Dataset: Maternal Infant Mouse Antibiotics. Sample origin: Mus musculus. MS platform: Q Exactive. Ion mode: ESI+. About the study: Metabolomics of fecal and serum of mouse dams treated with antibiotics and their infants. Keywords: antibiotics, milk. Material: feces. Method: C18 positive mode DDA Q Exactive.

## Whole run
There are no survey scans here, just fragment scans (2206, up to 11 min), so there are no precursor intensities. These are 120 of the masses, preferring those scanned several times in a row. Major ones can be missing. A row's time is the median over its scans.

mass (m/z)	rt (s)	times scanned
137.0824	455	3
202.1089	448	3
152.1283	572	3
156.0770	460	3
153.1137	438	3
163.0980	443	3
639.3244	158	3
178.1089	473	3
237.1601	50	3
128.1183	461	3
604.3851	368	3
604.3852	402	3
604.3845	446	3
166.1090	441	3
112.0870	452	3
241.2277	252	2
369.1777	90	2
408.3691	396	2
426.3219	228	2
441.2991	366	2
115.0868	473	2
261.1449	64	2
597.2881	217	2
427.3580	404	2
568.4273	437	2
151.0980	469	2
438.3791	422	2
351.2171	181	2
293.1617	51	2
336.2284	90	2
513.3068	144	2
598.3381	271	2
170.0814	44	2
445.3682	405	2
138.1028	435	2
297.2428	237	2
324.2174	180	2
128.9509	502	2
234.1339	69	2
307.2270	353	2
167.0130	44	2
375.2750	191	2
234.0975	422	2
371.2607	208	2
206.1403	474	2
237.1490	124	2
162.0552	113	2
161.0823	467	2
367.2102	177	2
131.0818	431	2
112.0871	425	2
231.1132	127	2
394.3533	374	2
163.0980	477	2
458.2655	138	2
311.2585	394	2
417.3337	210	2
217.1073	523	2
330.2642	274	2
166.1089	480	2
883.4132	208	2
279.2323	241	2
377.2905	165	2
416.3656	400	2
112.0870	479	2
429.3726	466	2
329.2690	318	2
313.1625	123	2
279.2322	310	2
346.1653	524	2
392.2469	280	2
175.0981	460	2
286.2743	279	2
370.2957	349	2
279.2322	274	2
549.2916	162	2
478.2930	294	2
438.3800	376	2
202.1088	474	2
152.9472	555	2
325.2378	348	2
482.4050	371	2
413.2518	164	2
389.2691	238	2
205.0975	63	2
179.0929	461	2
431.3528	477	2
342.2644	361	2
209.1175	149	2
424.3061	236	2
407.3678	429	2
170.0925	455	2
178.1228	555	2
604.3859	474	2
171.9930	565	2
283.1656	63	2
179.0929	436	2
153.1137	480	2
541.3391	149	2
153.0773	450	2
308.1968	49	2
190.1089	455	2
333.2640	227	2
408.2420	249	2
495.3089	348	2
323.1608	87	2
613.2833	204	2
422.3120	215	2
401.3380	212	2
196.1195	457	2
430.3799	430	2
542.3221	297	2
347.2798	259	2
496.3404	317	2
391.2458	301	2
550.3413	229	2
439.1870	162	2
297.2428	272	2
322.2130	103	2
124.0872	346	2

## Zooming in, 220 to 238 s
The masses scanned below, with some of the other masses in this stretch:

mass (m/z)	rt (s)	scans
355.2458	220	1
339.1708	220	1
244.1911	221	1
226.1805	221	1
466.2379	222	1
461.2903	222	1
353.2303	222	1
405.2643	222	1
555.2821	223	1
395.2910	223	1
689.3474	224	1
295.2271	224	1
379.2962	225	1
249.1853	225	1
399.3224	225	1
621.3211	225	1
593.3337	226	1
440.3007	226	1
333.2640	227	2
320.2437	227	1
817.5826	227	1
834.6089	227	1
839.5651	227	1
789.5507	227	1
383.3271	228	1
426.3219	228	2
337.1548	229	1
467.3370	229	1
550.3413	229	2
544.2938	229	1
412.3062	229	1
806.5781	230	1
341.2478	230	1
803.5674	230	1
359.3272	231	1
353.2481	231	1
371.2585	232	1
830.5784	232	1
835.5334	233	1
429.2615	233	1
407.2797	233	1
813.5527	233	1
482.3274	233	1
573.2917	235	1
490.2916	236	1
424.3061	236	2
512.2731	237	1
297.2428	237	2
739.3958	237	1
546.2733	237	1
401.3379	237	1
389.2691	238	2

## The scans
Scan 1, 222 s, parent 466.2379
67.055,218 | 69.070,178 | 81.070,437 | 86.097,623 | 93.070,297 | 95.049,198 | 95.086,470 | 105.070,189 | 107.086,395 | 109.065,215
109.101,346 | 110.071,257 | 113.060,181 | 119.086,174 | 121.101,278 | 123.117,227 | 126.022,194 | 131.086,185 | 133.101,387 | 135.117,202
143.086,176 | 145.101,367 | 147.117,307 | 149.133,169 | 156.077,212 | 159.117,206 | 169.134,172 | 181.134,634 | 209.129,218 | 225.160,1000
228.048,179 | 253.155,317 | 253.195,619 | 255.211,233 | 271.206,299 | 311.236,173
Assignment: Candidate ion formulas, none certain: C23H36N3O5S+ 0.63. If right, neutral C23H35N3O5S, [M+H]+. Assuming C23H36N3O5S+: peaks explained: 271.206 C19H27O+, 255.211 C19H27+, 253.195 C19H25+, 253.155 C13H21N2O3+, 228.048 C13H10NOS+, 225.160 C12H21N2O2+, 209.129 C11H17N2O2+, 181.134 C10H17N2O+, 169.134 C9H17N2O+, 159.117 C12H15+, 156.077 C6H10N3O2+, 149.133 C11H17+, 147.117 C11H15+, 145.101 C11H13+, 143.086 C11H11+, 135.117 C10H15+, 133.101 C10H13+, 131.086 C10H11+, 126.022 C2H8NO3S+, 123.117 C9H15+, 119.086 C9H11+, 113.060 C6H9O2+, 110.071 C5H8N3+, 109.101 C8H13+, 109.065 C7H9O+, 107.086 C8H11+, 105.070 C8H9+, 95.086 C7H11+, 95.049 C6H7O+, 93.070 C7H9+, 86.097 C5H12N+, 81.070 C6H9+, 69.070 C5H9+, 67.055 C5H7+. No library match.

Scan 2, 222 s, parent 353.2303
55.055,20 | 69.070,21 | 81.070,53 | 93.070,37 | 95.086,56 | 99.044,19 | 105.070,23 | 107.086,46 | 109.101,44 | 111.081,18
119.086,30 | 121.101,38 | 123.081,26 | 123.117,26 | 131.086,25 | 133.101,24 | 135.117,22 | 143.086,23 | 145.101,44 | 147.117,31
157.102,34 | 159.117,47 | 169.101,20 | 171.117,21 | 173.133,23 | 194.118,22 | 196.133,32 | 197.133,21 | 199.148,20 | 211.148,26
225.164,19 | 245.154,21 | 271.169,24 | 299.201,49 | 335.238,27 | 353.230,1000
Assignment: Likely formula C18H34O5 ([M+Na]+, ion C18H34NaO5+). A better scan would help confirm this. Confidence 0.71.
Fragment ions: 353.230 precursor | 225.164 C17H21+ | 211.148 C16H19+ | 199.148 C15H19+ | 197.133 C15H17+ | 173.133 C13H17+ | 171.117 C13H15+ | 169.101 C13H13+ | 159.117 C12H15+ | 157.102 C12H13+ | 147.117 C11H15+ | 145.101 C11H13+ | 143.086 C11H11+ | 135.117 C10H15+ | 133.101 C10H13+ | 131.086 C10H11+ | 123.117 C9H15+ | 123.081 C8H11O+ | 119.086 C9H11+ | 111.081 C7H11O+ | 109.101 C8H13+ | 107.086 C8H11+ | 105.070 C8H9+ | 99.044 C5H7O2+ | 95.086 C7H11+ | 93.070 C7H9+ | 81.070 C6H9+ | 69.070 C5H9+ | 55.055 C4H7+

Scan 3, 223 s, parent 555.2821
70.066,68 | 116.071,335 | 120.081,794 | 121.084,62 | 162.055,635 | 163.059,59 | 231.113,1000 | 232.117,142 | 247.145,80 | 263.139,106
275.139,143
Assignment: Best ion formula, uncertain: C29H39N4O7+. Confidence 0.87.
Fragment ions: 275.139 C15H19N2O3+ | 263.139 C14H19N2O3+ | 247.145 C14H19N2O2+ | 231.113 C13H15N2O2+ | 162.055 C9H8NO2+ | 120.081 C8H10N+ | 116.071 C5H10NO2+ | 70.066 C4H8N+

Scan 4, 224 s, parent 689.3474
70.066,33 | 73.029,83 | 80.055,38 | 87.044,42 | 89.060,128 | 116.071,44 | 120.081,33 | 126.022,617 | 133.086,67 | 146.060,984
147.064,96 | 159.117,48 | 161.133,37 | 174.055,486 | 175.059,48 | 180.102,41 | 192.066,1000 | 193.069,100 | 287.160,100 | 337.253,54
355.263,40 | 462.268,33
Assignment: Low-mass fragments fit 133.086 C6H13O3+, 89.060 C4H9O2+, 73.029 C3H5O2+. No formula scored well. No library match.

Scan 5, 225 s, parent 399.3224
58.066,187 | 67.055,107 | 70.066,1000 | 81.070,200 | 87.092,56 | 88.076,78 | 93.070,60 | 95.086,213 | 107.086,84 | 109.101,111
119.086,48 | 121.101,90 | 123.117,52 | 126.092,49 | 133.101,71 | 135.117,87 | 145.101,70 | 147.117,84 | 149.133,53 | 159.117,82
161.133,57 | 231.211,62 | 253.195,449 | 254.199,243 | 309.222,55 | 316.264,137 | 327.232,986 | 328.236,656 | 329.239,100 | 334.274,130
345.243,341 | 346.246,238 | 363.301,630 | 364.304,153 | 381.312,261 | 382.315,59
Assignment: Likely formula C22H42N2O4 ([M+H]+, ion C22H43N2O4+). Confidence 0.81.
Fragment ions: 381.312 C22H41N2O3+ (H2O lost) | 363.301 C22H39N2O2+ (2 H2O lost) | 334.274 C21H36NO2+ | 316.264 C21H34NO+ | 253.195 C19H25+ | 161.133 C12H17+ | 159.117 C12H15+ | 149.133 C11H17+ | 147.117 C11H15+ | 145.101 C11H13+ | 135.117 C10H15+ | 133.101 C10H13+ | 126.092 C7H12NO+ | 123.117 C9H15+ | 119.086 C9H11+ | 109.101 C8H13+ | 107.086 C8H11+ | 95.086 C7H11+ | 93.070 C7H9+ | 88.076 C4H10NO+ | 87.092 C4H11N2+ | 81.070 C6H9+ | 70.066 C4H8N+ | 67.055 C5H7+ | 58.066 C3H8N+

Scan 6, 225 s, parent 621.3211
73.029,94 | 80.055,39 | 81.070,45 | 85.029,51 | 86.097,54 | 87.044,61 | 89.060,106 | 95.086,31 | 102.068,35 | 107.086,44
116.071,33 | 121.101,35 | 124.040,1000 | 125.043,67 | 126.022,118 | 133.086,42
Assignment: Low-mass fragments fit 124.040 C6H6NO2+, 89.060 C4H9O2+, 87.044 C4H7O2+, 86.097 C5H12N+, 85.029 C4H5O2+, 73.029 C3H5O2+. Candidate ion formulas, none certain: C32H49N2O8S+ 0.44. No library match.

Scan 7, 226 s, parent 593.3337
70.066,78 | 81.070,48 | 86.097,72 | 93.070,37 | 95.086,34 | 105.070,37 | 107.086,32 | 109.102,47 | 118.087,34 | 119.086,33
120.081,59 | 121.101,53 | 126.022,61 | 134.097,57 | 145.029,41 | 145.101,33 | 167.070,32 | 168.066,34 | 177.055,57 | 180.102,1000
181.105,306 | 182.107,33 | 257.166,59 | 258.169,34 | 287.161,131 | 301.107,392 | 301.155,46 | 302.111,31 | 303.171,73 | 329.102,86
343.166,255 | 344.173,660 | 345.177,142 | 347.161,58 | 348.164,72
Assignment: [M+H]+ of C33H44N4O6; best candidate, uncertain: Urobilinogen, CCC1=C(C)C(Cc2[nH]c(Cc3[nH]c(CC4NC(=O)C(C)=C4CC)c(C)c3CCC(=O)O)c(CCC(=O)O)c2C)NC1=O. Confidence 0.55. Class: Tetrapyrroles and derivatives.
Fragment ions: 347.161 C18H23N2O5+ | 344.173 C19H24N2O4+• | 343.166 C19H23N2O4+ | 329.102 C18H17O6+ | 303.171 C17H23N2O3+ | 301.155 C17H21N2O3+ | 301.107 C17H17O5+ | 287.161 C13H23N2O5+ | 257.166 C16H21N2O+ | 180.102 C10H14NO2+ | 177.055 C10H9O3+ | 145.029 C9H5O2+ | 134.097 C9H12N+ | 120.081 C8H10N+ | 109.102 C8H13+ | 86.097 C5H12N+ | 81.070 C6H9+ | 70.066 C4H8N+
Candidates for C33H44N4O6 [M+H]+, with the chance of each: Urobilinogen, CCC1=C(C)C(Cc2[nH]c(Cc3[nH]c(CC4NC(=O)C(C)=C4CC)c(C)c3CCC(=O)O)c(CCC(=O)O)c2C)NC1=O, p=55% | CCC1=C(C)C(Cc2[nH]c(Cc3[nH]c(CC4NC(=O)C(CC)=C4C)c(C)c3CCC(=O)O)c(CCC(=O)O)c2C)NC1=O, p=6% | not listed, p=39%

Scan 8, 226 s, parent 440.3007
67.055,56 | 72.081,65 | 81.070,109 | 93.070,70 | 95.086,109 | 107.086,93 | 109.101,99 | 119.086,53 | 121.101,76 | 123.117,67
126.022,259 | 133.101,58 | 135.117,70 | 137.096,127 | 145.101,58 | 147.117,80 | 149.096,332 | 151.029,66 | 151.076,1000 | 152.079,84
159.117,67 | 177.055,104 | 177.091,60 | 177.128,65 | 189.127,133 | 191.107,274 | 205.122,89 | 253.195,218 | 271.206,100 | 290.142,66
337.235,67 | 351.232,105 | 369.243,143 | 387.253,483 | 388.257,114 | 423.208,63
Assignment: Best ion formula, uncertain: C24H42NO6+. Confidence 0.50.
Fragment ions: 387.253 C24H35O4+ (2 H2O + NH3 lost) | 369.243 C24H33O3+ | 351.232 C24H31O2+ | 205.122 C13H17O2+ | 191.107 C12H15O2+ | 189.127 C13H17O+ | 177.128 C12H17O+ | 177.091 C11H13O2+ | 177.055 C10H9O3+ | 159.117 C12H15+ | 151.076 C9H11O2+ | 149.096 C10H13O+ | 147.117 C11H15+ | 145.101 C11H13+ | 137.096 C9H13O+ | 135.117 C10H15+ | 133.101 C10H13+ | 123.117 C9H15+ | 119.086 C9H11+ | 109.101 C8H13+ | 107.086 C8H11+ | 95.086 C7H11+ | 93.070 C7H9+ | 81.070 C6H9+ | 67.055 C5H7+

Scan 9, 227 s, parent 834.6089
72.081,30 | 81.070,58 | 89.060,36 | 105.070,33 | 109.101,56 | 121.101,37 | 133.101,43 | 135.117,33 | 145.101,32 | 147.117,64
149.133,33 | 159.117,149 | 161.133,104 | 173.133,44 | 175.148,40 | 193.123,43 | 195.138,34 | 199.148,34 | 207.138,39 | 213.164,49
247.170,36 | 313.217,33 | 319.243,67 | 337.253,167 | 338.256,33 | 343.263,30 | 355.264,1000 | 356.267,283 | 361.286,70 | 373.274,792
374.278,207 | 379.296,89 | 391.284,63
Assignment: [2M+NH4]+ of C24H40O5; a weak lead is Muricholic acid, CC(CCC(=O)O)C1CCC2C3C(O)C(O)C4CC(O)CCC4(C)C3CCC12C or something close to it. This ion alone may not settle the call. Confidence 0.68.
Fragment ions: 391.284 C24H39O4+ | 373.274 C24H37O3+ | 355.264 C24H35O2+ | 337.253 C24H33O+ | 319.243 C24H31+ | 213.164 C16H21+ | 193.123 C12H17O2+ | 175.148 C13H19+ | 173.133 C13H17+ | 161.133 C12H17+ | 159.117 C12H15+ | 147.117 C11H15+ | 133.101 C10H13+ | 109.101 C8H13+ | 81.070 C6H9+

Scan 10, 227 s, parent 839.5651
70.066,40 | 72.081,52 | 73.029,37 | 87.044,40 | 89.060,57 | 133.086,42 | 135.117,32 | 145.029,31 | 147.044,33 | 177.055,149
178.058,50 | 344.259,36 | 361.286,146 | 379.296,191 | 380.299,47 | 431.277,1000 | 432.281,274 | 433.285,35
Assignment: Appears at about the same time as scan 9, and together they fit one molecule, C24H40O5, as [2M+NH4]+ there and [2M+Na]+ here. So this ion is probably C48H80NaO10+.
Fragment ions: 431.277 C24H40NaO5+ | 177.055 C10H9O3+

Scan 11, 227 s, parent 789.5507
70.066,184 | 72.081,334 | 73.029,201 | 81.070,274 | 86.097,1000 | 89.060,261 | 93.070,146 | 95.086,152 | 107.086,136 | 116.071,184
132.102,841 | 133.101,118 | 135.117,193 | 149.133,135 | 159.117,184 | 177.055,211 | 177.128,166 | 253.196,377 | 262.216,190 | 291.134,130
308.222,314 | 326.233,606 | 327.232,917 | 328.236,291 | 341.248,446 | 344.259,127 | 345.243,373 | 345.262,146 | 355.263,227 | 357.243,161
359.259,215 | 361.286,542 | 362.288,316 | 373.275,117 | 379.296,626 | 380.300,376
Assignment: Low-mass fragments fit 159.117 C12H15+, 149.133 C11H17+, 135.117 C10H15+, 133.101 C10H13+, 132.102 C6H14NO2+, 116.071 C5H10NO2+, 107.086 C8H11+, 95.086 C7H11+, 93.070 C7H9+, 89.060 C4H9O2+, 86.097 C5H12N+, 81.070 C6H9+, 73.029 C3H5O2+, 72.081 C4H10N+, 70.066 C4H8N+. Commonly read as 89.060 (polyethylene glycol unit), 86.097 (leucine or isoleucine immonium), 70.066 (proline immonium), though other structures fit. No formula scored well. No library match.

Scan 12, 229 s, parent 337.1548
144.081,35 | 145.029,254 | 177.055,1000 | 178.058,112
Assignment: Likely COc1cc(C=CC(=O)NCCc2c[nH]c3ccccc23)ccc1O (C20H20N2O3, [M+H]+). Confidence 0.76.
Fragment ions: 177.055 C10H9O3+ feruloyl acylium | 145.029 C9H5O2+ (C11H16N2O lost)
Candidates for C20H20N2O3 [M+H]+, with the chance of each: COc1cc(C=CC(=O)NCCc2c[nH]c3ccccc23)ccc1O, p=76% | not listed, p=24%

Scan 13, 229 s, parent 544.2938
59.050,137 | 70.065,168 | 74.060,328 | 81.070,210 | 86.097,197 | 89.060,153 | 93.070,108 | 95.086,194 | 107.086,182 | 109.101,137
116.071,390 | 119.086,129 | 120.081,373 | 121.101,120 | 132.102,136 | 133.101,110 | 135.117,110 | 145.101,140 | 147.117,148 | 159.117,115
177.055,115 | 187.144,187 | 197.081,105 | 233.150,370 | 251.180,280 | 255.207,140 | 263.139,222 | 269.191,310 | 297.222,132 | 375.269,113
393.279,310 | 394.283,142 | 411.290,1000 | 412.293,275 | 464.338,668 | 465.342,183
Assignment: Mass differences fit SO3 to 464.338. Low-mass fragments fit 159.117 C12H15+, 147.117 C11H15+, 145.101 C11H13+, 135.117 C10H15+, 133.101 C10H13+, 132.102 C6H14NO2+, 120.081 C8H10N+, 119.086 C9H11+, 116.071 C5H10NO2+, 109.101 C8H13+, 107.086 C8H11+, 95.086 C7H11+, 93.070 C7H9+, 89.060 C4H9O2+, 86.097 C5H12N+, 81.070 C6H9+, 74.060 C3H8NO+, 70.065 C4H8N+, 59.050 C3H7O+. Commonly read as 120.081 (phenylalanine immonium), 89.060 (polyethylene glycol unit), 86.097 (leucine or isoleucine immonium), though other structures fit. No formula scored well. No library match.

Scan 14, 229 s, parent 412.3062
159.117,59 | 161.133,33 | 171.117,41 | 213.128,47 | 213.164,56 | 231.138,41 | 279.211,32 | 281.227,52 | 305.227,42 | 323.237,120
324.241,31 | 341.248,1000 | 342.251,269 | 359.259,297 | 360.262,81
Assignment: [M+NH4]+ of C23H38O5; best candidate, uncertain: Norcholic acid, CC(CC(=O)O)C1CCC2C3C(O)CC4CC(O)CCC4(C)C3CC(O)C12C. Confidence 0.53.
Fragment ions: 359.259 C23H35O3+ (2 H2O + NH3 lost) | 341.248 C23H33O2+ | 323.237 C23H31O+ | 281.227 C21H29+ | 213.164 C16H21+ | 213.128 C15H17O+ | 171.117 C13H15+ | 159.117 C12H15+
Candidates for C23H38O5 [M+NH4]+, with the chance of each: Norcholic acid, CC(CC(=O)O)C1CCC2C3C(O)CC4CC(O)CCC4(C)C3CC(O)C12C, p=53% | CC(CCC(=O)O)C1CCC2C1C(O)CC1C2C(O)CC2CC(O)CCC21C, p=8% | CC(CCC(=O)O)C1CCC2C3C(O)CC4CC(O)CCC4C3CC(O)C12C, p=5% | Noravicholic acid, CC(CC(=O)O)C1C(O)CC2C3C(O)CC4CC(O)CCC4(C)C3CCC21C, p=4% | CC(CCC(=O)O)C1C(O)CC2C1CCC1C2C(O)CC2CC(O)CCC21C, p=4% | not listed, p=26%

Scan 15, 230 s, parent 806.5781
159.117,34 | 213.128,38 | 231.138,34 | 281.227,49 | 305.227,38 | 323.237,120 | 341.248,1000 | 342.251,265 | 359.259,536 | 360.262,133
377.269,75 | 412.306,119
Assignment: Comes out with scan 14, and the two masses fit one molecule, C23H38O5, as [M+NH4]+ there and [2M+NH4]+ here. [2M+NH4]+ of C23H38O5; probably Norcholic acid, CC(CC(=O)O)C1CCC2C3C(O)CC4CC(O)CCC4(C)C3CC(O)C12C or a near isomer. This ion alone may not settle the call. Confidence 0.84.
Fragment ions: 412.306 C23H42NO5+ | 377.269 C23H37O4+ | 359.259 C23H35O3+ | 341.248 C23H33O2+ | 323.237 C23H31O+ | 281.227 C21H29+

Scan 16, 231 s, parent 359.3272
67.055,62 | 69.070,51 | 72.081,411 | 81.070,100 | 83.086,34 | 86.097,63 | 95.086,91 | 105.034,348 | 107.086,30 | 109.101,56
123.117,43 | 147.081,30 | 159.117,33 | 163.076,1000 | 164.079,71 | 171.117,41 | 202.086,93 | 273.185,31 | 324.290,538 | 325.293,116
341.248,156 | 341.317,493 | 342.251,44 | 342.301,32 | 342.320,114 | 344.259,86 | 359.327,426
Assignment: Likely formula C20H42N2O3 ([M+H]+, ion C20H43N2O3+). Confidence 0.85.
Fragment ions: 359.327 precursor | 341.317 C20H41N2O2+ (H2O lost) | 324.290 C20H38NO2+ (H2O + NH3 lost) | 171.117 C13H15+ | 123.117 C9H15+ | 109.101 C8H13+ | 105.034 C7H5O+ | 95.086 C7H11+ | 86.097 C5H12N+ | 81.070 C6H9+ | 72.081 C4H10N+ | 69.070 C5H9+ | 67.055 C5H7+
Candidates for C20H42N2O3 [M+H]+, with the chance of each: NCCCCNC(=O)CCCCCCCCC(O)CCCCCCO (in silico), p=6% | NCCCCNC(=O)CCCCCCCC(O)CCCCCCCO (in silico), p=5% | not listed, p=89%

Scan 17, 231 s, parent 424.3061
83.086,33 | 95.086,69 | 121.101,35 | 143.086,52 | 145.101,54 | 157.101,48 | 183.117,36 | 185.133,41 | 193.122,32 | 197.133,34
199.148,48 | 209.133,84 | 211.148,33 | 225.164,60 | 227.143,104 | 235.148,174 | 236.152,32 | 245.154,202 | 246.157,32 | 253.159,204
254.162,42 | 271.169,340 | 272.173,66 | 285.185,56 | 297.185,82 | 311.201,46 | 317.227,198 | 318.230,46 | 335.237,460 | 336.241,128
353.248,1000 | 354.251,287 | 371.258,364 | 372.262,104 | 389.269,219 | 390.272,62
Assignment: [M+NH4]+ of C24H38O5; best candidate, uncertain: 7-Ketodeoxycholic acid, CC(CCC(=O)O)C1CCC2C3C(=O)CC4CC(O)CCC4(C)C3CC(O)C12C. Confidence 0.67.
Fragment ions: 389.269 C24H37O4+ (H2O + NH3 lost) | 371.258 C24H35O3+ (2 H2O + NH3 lost) | 353.248 C24H33O2+ | 335.237 C24H31O+ | 311.201 C21H27O2+ | 227.143 C16H19O+ | 225.164 C17H21+ | 209.133 C16H17+ | 199.148 C15H19+ | 185.133 C14H17+ | 157.101 C12H13+ | 145.101 C11H13+ | 143.086 C11H11+ | 95.086 C7H11+
Candidates for C24H38O5 [M+NH4]+, with the chance of each: 7-Ketodeoxycholic acid, CC(CCC(=O)O)C1CCC2C3C(=O)CC4CC(O)CCC4(C)C3CC(O)C12C, p=67% | not listed, p=33%

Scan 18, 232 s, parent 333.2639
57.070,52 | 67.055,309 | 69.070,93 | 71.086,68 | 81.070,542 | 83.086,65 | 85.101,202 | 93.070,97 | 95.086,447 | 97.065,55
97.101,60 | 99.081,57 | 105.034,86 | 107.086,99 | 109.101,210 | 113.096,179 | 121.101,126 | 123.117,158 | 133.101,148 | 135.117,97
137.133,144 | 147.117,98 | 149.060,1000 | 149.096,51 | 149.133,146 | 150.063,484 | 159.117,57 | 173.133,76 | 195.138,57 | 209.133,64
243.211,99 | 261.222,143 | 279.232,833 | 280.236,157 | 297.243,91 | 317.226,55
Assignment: Likely formula C18H36O5 ([M+H]+, ion C18H37O5+). Confidence 0.95. Class: Fatty Acyls.
Fragment ions: 297.243 C18H33O3+ (2 H2O lost) | 279.232 C18H31O2+ (3 H2O lost) | 261.222 C18H29O+ | 243.211 C18H27+ | 173.133 C13H17+ | 159.117 C12H15+ | 149.133 C11H17+ | 149.096 C10H13O+ | 147.117 C11H15+ | 137.133 C10H17+ | 135.117 C10H15+ | 133.101 C10H13+ | 123.117 C9H15+ | 113.096 C7H13O+ | 109.101 C8H13+ | 107.086 C8H11+ | 105.034 C7H5O+ | 99.081 C6H11O+ | 97.101 C7H13+ | 97.065 C6H9O+ | 95.086 C7H11+ | 93.070 C7H9+ | 85.101 C6H13+ | 83.086 C6H11+ | 81.070 C6H9+ | 71.086 C5H11+ | 69.070 C5H9+ | 67.055 C5H7+ | 57.070 C4H9+
Candidates for C18H36O5 [M+H]+, with the chance of each: CCCCCC(O)C(O)CC(O)CCCCCCCCC(=O)O (in silico), p=5% | 9,10,13-trihydroxystearic acid, CCCCCC(O)CCC(O)C(O)CCCCCCCC(=O)O, p=4% | 9,12,13-trihydroxyoctadecanoic acid, CCCCCC(O)C(O)CCC(O)CCCCCCCC(=O)O (in silico), p=3% | not listed, p=88%

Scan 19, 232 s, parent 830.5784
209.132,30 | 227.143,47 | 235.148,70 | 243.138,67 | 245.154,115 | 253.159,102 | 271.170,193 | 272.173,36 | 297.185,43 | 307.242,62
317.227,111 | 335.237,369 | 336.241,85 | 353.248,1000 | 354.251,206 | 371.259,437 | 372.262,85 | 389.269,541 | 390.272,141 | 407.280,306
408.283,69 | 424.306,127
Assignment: Elutes with scan 17, and together they fit one molecule, C24H38O5, as [M+NH4]+ there and [2M+NH4]+ here. Going by this scan only: [2M+NH4]+ of C24H38O5; probably 3-Dehydrocholic acid, CC(CCC(=O)O)C1CCC2C3C(O)CC4CC(=O)CCC4(C)C3CC(O)C12C or a near isomer. This ion alone may not settle the call. Confidence 0.82.
Fragment ions: 424.306 C24H42NO5+ | 407.280 C24H39O5+ | 389.269 C24H37O4+ | 371.259 C24H35O3+ | 353.248 C24H33O2+ | 335.237 C24H31O+ | 317.227 C24H29+ | 307.242 C23H31+ | 297.185 C20H25O2+ | 271.170 C18H23O2+ | 253.159 C18H21O+ | 245.154 C16H21O2+ | 243.138 C16H19O2+ | 235.148 C18H19+ | 227.143 C16H19O+

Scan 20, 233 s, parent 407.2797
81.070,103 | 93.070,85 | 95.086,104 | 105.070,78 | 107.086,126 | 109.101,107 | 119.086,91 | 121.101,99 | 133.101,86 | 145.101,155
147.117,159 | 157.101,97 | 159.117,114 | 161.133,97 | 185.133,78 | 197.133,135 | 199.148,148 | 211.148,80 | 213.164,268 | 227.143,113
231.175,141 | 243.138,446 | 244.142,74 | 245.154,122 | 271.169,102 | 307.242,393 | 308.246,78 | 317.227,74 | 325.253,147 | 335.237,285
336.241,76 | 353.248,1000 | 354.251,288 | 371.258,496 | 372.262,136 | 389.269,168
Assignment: Elutes with scan 19, and together they fit one molecule, C24H38O5, as [2M+NH4]+ there and [M+H]+ here. Without that clue: 3-alpha-7-beta-12-keto, C24H38O5, [M+H]+, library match (level 2). SMILES CC(CCC(=O)O)C1CCC2C3C(O)CC4CC(O)CCC4(C)C3CC(=O)C12C.
Fragment ions: 389.269 C24H37O4+ (H2O lost) | 371.258 C24H35O3+ (2 H2O lost) | 353.248 C24H33O2+ (3 H2O lost) | 335.237 C24H31O+ | 325.253 C23H33O+ | 317.227 C24H29+ | 307.242 C23H31+ | 245.154 C16H21O2+ (C8H18O3 lost) | 231.175 C16H23O+ (C8H16O4 lost) | 213.164 C16H21+ (C8H18O5 lost) | 211.148 C16H19+ | 199.148 C15H19+ | 197.133 C15H17+ | 185.133 C14H17+ | 161.133 C12H17+ | 159.117 C12H15+ | 157.101 C12H13+ | 147.117 C11H15+ | 145.101 C11H13+ | 133.101 C10H13+ | 119.086 C9H11+ | 109.101 C8H13+ | 107.086 C8H11+ | 105.070 C8H9+ | 95.086 C7H11+ | 93.070 C7H9+ | 81.070 C6H9+

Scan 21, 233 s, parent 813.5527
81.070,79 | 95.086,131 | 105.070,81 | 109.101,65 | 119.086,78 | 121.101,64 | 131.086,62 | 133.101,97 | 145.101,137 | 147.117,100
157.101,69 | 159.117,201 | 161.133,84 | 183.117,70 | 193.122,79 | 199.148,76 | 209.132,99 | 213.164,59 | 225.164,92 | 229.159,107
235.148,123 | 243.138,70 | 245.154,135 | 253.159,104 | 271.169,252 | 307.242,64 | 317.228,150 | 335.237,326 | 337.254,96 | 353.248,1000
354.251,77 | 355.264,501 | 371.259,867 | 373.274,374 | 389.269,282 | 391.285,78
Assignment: Elutes with scan 19, and together they fit one molecule, C24H38O5, as [2M+NH4]+ there and [2M+H]+ here. So this ion is probably C48H77O10+.
Fragment ions: 391.285 C24H39O4+ | 389.269 C24H37O4+ | 373.274 C24H37O3+ | 371.259 C24H35O3+ | 355.264 C24H35O2+ | 353.248 C24H33O2+ | 337.254 C24H33O+ | 335.237 C24H31O+ | 317.228 C24H29+ | 307.242 C23H31+ | 271.169 C18H23O2+ | 253.159 C18H21O+ | 245.154 C16H21O2+ | 243.138 C16H19O2+ | 235.148 C18H19+ | 229.159 C16H21O+ | 225.164 C17H21+ | 213.164 C16H21+ | 209.132 C16H17+ | 199.148 C15H19+ | 193.122 C12H17O2+ | 183.117 C14H15+ | 161.133 C12H17+ | 159.117 C12H15+ | 157.101 C12H13+ | 147.117 C11H15+ | 145.101 C11H13+ | 133.101 C10H13+ | 131.086 C10H11+ | 119.086 C9H11+ | 109.101 C8H13+ | 105.070 C8H9+ | 95.086 C7H11+ | 81.070 C6H9+
Candidates for C24H38O5 [2M+H]+, with the chance of each: CC(CCC(=O)O)C1CCC2C3C(O)C(=O)C4CC(O)CCC4(C)C3CCC12C, p=14% | not listed, p=86%

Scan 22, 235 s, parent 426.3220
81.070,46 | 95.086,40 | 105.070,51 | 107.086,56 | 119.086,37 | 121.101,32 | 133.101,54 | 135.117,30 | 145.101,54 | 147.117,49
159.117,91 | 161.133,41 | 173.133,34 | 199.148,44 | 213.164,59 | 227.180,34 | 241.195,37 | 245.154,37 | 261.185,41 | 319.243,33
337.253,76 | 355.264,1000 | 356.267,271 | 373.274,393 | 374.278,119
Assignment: Comes out with scan 9, and the two masses fit one molecule, C24H40O5, as [2M+NH4]+ there and [M+NH4]+ here. Going by this scan only: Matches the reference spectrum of cholic acid. Formula C24H40O5, ion [M+NH4]+, structure O=C(O)CCC(C)C1CCC2C3C(O)CC4CC(O)CCC4(C)C3CC(O)C12C.
Fragment ions: 373.274 C24H37O3+ (2 H2O + NH3 lost) | 355.264 C24H35O2+ | 337.253 C24H33O+ | 227.180 C17H23+ | 213.164 C16H21+ | 199.148 C15H19+ | 173.133 C13H17+ | 161.133 C12H17+ | 159.117 C12H15+ | 147.117 C11H15+ | 145.101 C11H13+ | 135.117 C10H15+ | 133.101 C10H13+ | 119.086 C9H11+ | 107.086 C8H11+ | 105.070 C8H9+ | 95.086 C7H11+ | 81.070 C6H9+

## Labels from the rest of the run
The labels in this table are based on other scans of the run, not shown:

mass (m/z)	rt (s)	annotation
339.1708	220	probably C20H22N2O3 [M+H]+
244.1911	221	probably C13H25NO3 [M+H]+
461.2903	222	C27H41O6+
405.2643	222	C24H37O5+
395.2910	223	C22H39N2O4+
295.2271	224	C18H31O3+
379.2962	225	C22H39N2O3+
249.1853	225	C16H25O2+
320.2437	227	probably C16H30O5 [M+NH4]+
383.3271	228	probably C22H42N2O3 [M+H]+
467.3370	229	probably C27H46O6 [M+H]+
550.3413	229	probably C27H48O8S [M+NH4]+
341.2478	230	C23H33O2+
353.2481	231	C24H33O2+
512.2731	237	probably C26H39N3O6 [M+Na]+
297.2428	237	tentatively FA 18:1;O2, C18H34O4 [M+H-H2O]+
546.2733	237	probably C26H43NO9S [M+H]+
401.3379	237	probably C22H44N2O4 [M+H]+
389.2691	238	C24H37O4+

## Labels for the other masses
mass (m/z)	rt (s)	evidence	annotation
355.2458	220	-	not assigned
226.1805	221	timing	probably [M+H-H2O]+ of the molecule that gives 244.1911 (C13H25NO3)
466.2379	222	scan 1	not assigned
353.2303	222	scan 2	probably C18H34O5 [M+Na]+
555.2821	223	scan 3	tentatively C29H39N4O7+
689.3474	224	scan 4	not assigned
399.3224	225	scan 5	probably C22H42N2O4 [M+H]+
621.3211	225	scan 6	not assigned
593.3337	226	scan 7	tentatively Urobilinogen, C33H44N4O6 [M+H]+
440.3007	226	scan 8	tentatively C24H42NO6+
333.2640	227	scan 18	probably C18H36O5 [M+H]+
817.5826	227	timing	probably [2M+H]+ of the molecule that gives 426.3219 (putatively cholic acid)
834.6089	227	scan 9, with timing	tentatively Muricholic acid or an isomer, C24H40O5 [2M+NH4]+, though it may just be [2M+NH4]+ of the molecule that gives 426.3219 (putatively cholic acid)
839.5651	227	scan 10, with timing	probably [2M+Na]+ of the molecule that gives 426.3219 (putatively cholic acid)
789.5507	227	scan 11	not assigned
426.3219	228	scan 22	putatively cholic acid, C24H40O5 [M+NH4]+
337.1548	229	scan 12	likely COc1cc(C=CC(=O)NCCc2c[nH]c3ccccc23)ccc1O, C20H20N2O3 [M+H]+
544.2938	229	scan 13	not assigned
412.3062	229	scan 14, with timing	probably [M+NH4]+ of the molecule that gives 806.5781 (likely Norcholic acid or an isomer)
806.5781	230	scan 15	likely Norcholic acid or an isomer, C23H38O5 [2M+NH4]+
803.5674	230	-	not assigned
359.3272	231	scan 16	probably C20H42N2O3 [M+H]+
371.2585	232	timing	probably [M+H-2H2O]+ of the molecule that gives 407.2797 (putatively 3-alpha-7-beta-12-keto)
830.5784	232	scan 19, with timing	likely 3-Dehydrocholic acid or an isomer, C24H38O5 [2M+NH4]+, though it may just be [2M+NH4]+ of the molecule that gives 407.2797 (putatively 3-alpha-7-beta-12-keto)
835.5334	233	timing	probably [2M+Na]+ of the molecule that gives 407.2797 (putatively 3-alpha-7-beta-12-keto)
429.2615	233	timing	probably [M+Na]+ of the molecule that gives 407.2797 (putatively 3-alpha-7-beta-12-keto)
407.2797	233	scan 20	putatively 3-alpha-7-beta-12-keto, C24H38O5 [M+H]+
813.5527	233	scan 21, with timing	probably [2M+H]+ of the molecule that gives 407.2797 (putatively 3-alpha-7-beta-12-keto)
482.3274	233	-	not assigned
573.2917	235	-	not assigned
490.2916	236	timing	probably [M+H]+ of the molecule that gives 512.2731 (C26H39N3O6)
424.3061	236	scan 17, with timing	tentatively 7-Ketodeoxycholic acid, C24H38O5 [M+NH4]+, though it may just be [M+NH4]+ of the molecule that gives 407.2797 (putatively 3-alpha-7-beta-12-keto)
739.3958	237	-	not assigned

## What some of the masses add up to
- At 221 s, 2 masses probably come from one molecule, C13H25NO3: 244.1911 [M+H]+ and 226.1805 [M+H-H2O]+.
- At 228 s, 3 masses probably come from one molecule, putatively cholic acid (C24H40O5): 426.3219 [M+NH4]+, 817.5826 [2M+H]+ and 839.5651 [2M+Na]+.
- At 230 s, 2 masses probably come from one molecule, likely Norcholic acid or an isomer (C23H38O5): 806.5781 [2M+NH4]+ and 412.3062 [M+NH4]+.
- At 233 s, 5 masses probably come from one molecule, putatively 3-alpha-7-beta-12-keto (C24H38O5): 407.2797 [M+H]+, 429.2615 [M+Na]+, 371.2585 [M+H-2H2O]+, 813.5527 [2M+H]+ and 835.5334 [2M+Na]+.
- At 237 s, 2 masses probably come from one molecule, C26H39N3O6: 512.2731 [M+Na]+ and 490.2916 [M+H]+.